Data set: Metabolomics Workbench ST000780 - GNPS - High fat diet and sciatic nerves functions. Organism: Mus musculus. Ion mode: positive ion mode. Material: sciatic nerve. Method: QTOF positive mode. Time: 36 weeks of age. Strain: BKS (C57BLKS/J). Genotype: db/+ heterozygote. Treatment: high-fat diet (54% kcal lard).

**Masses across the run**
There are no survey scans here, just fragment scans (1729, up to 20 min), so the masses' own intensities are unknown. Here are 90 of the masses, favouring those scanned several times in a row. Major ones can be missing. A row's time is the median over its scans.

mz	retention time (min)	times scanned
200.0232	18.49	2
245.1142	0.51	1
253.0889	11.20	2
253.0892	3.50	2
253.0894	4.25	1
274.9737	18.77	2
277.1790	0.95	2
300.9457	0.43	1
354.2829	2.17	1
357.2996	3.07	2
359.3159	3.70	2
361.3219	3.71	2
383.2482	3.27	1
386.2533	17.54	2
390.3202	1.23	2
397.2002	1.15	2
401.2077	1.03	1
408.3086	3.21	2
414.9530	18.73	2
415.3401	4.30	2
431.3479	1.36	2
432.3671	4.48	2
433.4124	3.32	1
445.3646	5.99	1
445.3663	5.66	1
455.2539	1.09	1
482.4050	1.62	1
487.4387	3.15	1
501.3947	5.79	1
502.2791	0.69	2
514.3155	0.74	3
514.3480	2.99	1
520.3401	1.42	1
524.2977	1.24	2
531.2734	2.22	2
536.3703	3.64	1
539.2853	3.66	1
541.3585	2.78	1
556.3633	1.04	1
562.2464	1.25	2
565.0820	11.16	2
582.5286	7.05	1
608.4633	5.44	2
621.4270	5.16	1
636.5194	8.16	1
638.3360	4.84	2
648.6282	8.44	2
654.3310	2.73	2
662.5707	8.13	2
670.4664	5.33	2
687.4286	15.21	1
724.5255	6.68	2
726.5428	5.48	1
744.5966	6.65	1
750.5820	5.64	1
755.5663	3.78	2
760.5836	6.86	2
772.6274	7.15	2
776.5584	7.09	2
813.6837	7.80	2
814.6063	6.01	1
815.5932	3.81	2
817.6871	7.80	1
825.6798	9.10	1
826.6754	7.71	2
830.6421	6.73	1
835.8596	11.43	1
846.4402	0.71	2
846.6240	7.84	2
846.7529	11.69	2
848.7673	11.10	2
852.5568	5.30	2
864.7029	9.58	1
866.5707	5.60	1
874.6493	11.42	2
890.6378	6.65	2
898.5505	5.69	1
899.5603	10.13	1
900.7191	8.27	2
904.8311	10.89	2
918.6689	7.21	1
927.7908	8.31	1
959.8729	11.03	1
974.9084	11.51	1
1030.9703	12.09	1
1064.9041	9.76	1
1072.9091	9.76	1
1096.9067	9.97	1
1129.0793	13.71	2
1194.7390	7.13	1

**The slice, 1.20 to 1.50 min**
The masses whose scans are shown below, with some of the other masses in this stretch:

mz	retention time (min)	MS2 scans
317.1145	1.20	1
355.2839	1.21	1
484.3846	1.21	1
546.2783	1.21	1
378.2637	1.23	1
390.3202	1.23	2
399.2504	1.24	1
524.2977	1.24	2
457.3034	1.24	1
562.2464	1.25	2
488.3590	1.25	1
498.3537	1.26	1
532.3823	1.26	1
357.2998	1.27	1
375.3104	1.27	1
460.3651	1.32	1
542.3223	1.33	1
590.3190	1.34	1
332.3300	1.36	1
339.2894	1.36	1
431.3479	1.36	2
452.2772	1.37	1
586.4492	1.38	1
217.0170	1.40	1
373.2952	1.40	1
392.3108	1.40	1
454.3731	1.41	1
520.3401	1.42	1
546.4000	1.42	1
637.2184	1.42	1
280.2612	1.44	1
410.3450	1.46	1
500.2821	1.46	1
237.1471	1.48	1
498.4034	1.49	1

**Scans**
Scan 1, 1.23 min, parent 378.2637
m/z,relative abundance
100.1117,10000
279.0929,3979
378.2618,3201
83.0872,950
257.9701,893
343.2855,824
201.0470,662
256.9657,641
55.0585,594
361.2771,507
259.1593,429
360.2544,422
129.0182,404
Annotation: C22H36NO4+; most likely C22H35NO4 as [M+H]+. No structure assigned. This scan alone may not settle the call.
Peak formulas, by exact mass:
100.1117 = C6H14N+
129.0182 = C5H5O4+
360.2544 = C22H34NO3+
378.2618 = C22H36NO4+ precursor
Chance of each structure for C22H35NO4 [M+H]+:
CCCCCCCCOC(=O)c1ccccc1C(=O)OCCN(CC)CC: 0.14
other: 0.86

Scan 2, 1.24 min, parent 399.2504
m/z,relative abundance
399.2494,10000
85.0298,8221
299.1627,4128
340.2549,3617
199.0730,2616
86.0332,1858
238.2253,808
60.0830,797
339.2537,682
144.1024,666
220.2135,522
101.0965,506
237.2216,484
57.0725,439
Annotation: Ion formula C18H40O7P+; adduct and structure open. This scan alone may not settle the call.

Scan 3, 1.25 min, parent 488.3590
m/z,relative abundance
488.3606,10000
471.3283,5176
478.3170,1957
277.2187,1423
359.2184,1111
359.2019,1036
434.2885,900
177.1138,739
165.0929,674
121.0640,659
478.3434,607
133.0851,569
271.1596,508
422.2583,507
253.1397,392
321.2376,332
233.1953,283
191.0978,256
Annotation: Ion formula C26H50NO7+; adduct and structure open. This scan alone may not settle the call.

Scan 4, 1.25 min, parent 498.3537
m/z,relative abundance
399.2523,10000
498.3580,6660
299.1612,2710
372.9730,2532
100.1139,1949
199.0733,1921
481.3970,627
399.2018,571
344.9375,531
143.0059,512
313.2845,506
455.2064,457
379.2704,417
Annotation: Ranked ion formulas (unconfirmed): C24H53NO7P+, score 0.20.

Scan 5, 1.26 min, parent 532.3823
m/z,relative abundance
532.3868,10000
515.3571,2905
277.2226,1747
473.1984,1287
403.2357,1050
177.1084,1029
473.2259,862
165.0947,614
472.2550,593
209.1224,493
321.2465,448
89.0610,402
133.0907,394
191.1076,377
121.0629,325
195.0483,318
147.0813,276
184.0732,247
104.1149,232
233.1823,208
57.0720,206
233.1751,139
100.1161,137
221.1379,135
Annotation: Ion formula C28H54NO8+; adduct and structure open. This scan alone may not settle the call.

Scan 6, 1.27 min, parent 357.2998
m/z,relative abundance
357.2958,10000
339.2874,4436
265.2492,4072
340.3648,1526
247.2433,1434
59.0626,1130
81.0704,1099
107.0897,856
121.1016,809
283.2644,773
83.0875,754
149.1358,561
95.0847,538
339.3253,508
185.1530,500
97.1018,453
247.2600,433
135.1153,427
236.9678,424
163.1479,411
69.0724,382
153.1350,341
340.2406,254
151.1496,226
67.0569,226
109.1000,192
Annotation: Low-mass fragments fit 151.1496 C11H19+, 121.1016 C9H13+, 97.1018 C7H13+, 81.0704 C6H9+.

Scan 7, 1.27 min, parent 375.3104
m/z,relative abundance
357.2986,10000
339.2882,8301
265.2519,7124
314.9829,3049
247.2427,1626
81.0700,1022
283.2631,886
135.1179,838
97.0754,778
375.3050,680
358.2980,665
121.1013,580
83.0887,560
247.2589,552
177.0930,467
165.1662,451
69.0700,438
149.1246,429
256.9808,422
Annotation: Tentatively the lipid MG 18:0;O (C21H42O5, [M+H]+).
Peak formulas, by exact mass:
69.0700 = C5H9+
81.0700 = C6H9+
121.1013 = C9H13+
135.1179 = C10H15+
247.2427 = C18H31+
265.2519 = C18H33O+
283.2631 = C18H35O2+
339.2882 = C21H39O3+
357.2986 = C21H41O4+

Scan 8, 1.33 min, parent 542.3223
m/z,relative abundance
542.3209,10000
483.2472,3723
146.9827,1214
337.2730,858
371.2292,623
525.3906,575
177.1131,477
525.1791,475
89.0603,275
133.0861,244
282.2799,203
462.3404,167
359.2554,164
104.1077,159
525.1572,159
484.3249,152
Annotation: Tentatively the lipid LPC 18:2 (C26H50NO7P, [M+Na]+).
Peak formulas, by exact mass:
104.1077 = C5H14NO+
146.9827 = C2H5NaO4P+
282.2799 = C18H36NO+
359.2554 = C21H36NaO3+
483.2472 = C23H41NaO7P+
542.3209 = C26H50NNaO7P+ precursor

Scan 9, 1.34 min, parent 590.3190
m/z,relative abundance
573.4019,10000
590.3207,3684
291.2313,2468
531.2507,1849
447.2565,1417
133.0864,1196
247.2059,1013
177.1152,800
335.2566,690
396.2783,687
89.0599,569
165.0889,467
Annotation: Tentative composition C30H50NNaO7P+. This scan alone may not settle the call.

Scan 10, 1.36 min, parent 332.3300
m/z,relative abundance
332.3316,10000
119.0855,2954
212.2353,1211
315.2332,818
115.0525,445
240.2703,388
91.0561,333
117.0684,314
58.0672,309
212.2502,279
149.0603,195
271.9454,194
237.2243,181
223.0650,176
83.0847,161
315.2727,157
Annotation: Ion formula C23H42N+; adduct and structure open. This scan alone may not settle the call.

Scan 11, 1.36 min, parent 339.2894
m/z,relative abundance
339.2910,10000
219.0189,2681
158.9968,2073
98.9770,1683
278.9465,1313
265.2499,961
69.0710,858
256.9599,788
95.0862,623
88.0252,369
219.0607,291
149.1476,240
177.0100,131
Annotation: Low-mass fragments fit 95.0862 C7H11+, 69.0710 C5H9+.

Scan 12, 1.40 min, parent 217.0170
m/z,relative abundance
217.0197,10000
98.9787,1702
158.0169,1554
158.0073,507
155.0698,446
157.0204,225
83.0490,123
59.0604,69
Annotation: Reads as iron adduct ion (FeC10H11NO+).

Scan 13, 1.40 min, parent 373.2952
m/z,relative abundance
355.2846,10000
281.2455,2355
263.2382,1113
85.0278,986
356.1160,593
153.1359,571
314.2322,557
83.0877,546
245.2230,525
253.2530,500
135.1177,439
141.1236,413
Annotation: Tentative composition C21H41O5+. This scan alone may not settle the call.
Peak formulas, by exact mass:
85.0278 = C4H5O2+
135.1177 = C10H15+
253.2530 = C17H33O+
263.2382 = C18H31O+
355.2846 = C21H39O4+

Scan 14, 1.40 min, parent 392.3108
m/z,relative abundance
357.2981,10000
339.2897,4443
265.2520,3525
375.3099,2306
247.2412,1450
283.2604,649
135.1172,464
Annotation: Ranked ion formulas (unconfirmed): C19H42N3O5+, score 0.21.

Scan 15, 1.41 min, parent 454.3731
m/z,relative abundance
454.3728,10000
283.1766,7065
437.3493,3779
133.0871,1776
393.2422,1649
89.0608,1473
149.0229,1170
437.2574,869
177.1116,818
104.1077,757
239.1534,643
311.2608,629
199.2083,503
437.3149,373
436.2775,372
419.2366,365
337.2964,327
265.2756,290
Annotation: C23H52NO7+; most likely C23H48O7 as [M+NH4]+. No structure assigned.
Peak formulas, by exact mass:
89.0608 = C4H9O2+
133.0871 = C6H13O3+
177.1116 = C8H17O4+
283.1766 = C12H27O7+
437.3493 = C23H49O7+
454.3728 = C23H52NO7+ precursor
Chance of each structure for C23H48O7 [M+NH4]+:
CCCCCCCCCCCOCCOCCOCCOCCOCCOCCO: 0.39
CCCCCCCCCC(C)OCCOCCOCCOCCOCCOCCO (in silico): 0.03
other: 0.58

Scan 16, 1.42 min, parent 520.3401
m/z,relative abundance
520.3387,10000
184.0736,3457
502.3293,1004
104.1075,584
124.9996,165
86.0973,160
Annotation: Appears at about the same time as scan 8, and the two masses fit one molecule, C26H50NO7P, as [M+Na]+ there and [M+H]+ here. Lipid: LPC 18:2 (C26H50NO7P, [M+H]+).
Peak formulas, by exact mass:
86.0973 = C5H12N+
104.1075 = C5H14NO+
124.9996 = C2H6O4P+
184.0736 = C5H15NO4P+
502.3293 = C26H49NO6P+
520.3387 = C26H51NO7P+ precursor

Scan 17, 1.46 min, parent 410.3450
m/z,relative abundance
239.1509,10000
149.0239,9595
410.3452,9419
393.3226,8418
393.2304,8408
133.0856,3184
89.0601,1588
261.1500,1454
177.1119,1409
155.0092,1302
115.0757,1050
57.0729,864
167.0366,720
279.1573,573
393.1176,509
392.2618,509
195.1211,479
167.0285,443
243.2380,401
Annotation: C21H48NO6+; most likely C21H44O6 as [M+NH4]+. No structure assigned.
Peak formulas, by exact mass:
115.0757 = C6H11O2+
239.1509 = C10H23O6+
393.3226 = C21H45O6+
410.3452 = C21H48NO6+ precursor
Chance of each structure for C21H44O6 [M+NH4]+:
2-[2-[2-[2-(2-undecoxyethoxy)ethoxy]ethoxy]ethoxy]ethanol, CCCCCCCCCCCOCCOCCOCCOCCOCCO: 0.38
CCCCCCC(C)CCCOCCOCCOCCOCCOCCO: 0.10
CCCCCCCC(C)CCOCCOCCOCCOCCOCCO: 0.10
CC(C)CCCCCCCCOCCOCCOCCOCCOCCO: 0.04
CCCCC(CC)CCCCOCCOCCOCCOCCOCCO: 0.03
other: 0.35

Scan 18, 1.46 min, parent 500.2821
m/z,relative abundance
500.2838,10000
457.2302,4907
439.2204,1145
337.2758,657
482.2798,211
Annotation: Ranked ion formulas (unconfirmed): C23H43NNaO9+, score 0.23.

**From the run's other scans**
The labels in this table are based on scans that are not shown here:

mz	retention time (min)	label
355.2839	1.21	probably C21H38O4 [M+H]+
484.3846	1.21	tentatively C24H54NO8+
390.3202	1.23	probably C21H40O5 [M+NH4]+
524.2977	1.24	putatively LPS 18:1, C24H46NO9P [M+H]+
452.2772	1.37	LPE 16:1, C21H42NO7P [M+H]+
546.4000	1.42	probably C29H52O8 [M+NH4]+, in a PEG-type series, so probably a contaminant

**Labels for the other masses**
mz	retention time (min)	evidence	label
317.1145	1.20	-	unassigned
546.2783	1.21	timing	probably [M+Na]+ of the molecule that gives 524.2977 (putatively LPS 18:1)
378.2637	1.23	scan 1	probably C22H35NO4 [M+H]+
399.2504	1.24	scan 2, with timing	probably C18H40O7P+, though it may just be [M+2Na-H]+ of the molecule that gives 355.2839 (C21H38O4)
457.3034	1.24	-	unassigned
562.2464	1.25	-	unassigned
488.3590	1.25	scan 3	probably C26H50NO7+
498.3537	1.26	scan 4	unassigned
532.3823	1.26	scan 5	probably C28H54NO8+
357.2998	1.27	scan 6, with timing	probably [M+H-H2O]+ of the molecule that gives 375.3104 (tentatively MG 18:0;O)
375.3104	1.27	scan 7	tentatively MG 18:0;O, C21H42O5 [M+H]+
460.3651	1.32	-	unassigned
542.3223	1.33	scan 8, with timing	probably [M+Na]+ of the molecule that gives 520.3401 (LPC 18:2)
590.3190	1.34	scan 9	tentatively C30H50NNaO7P+
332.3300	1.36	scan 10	probably C23H42N+
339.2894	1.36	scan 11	unassigned
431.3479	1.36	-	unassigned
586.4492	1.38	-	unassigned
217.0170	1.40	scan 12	probably an iron adduct ion
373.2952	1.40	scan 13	tentatively C21H41O5+
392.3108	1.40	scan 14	unassigned
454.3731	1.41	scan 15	probably C23H48O7 [M+NH4]+
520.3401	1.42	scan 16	LPC 18:2, C26H50NO7P [M+H]+
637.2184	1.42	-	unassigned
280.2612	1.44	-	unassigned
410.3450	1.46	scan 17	probably C21H44O6 [M+NH4]+
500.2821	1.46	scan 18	unassigned
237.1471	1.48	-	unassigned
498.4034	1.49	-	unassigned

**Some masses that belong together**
- At 1.24 min, 2 masses probably come from one molecule, putatively LPS 18:1 (C24H46NO9P): 524.2977 [M+H]+ and 546.2783 [M+Na]+.
- At 1.27 min, 2 masses probably come from one molecule, tentatively MG 18:0;O (C21H42O5): 375.3104 [M+H]+ and 357.2998 [M+H-H2O]+.
- At 1.42 min, 2 masses probably come from one molecule, LPC 18:2 (C26H50NO7P): 520.3401 [M+H]+ and 542.3223 [M+Na]+.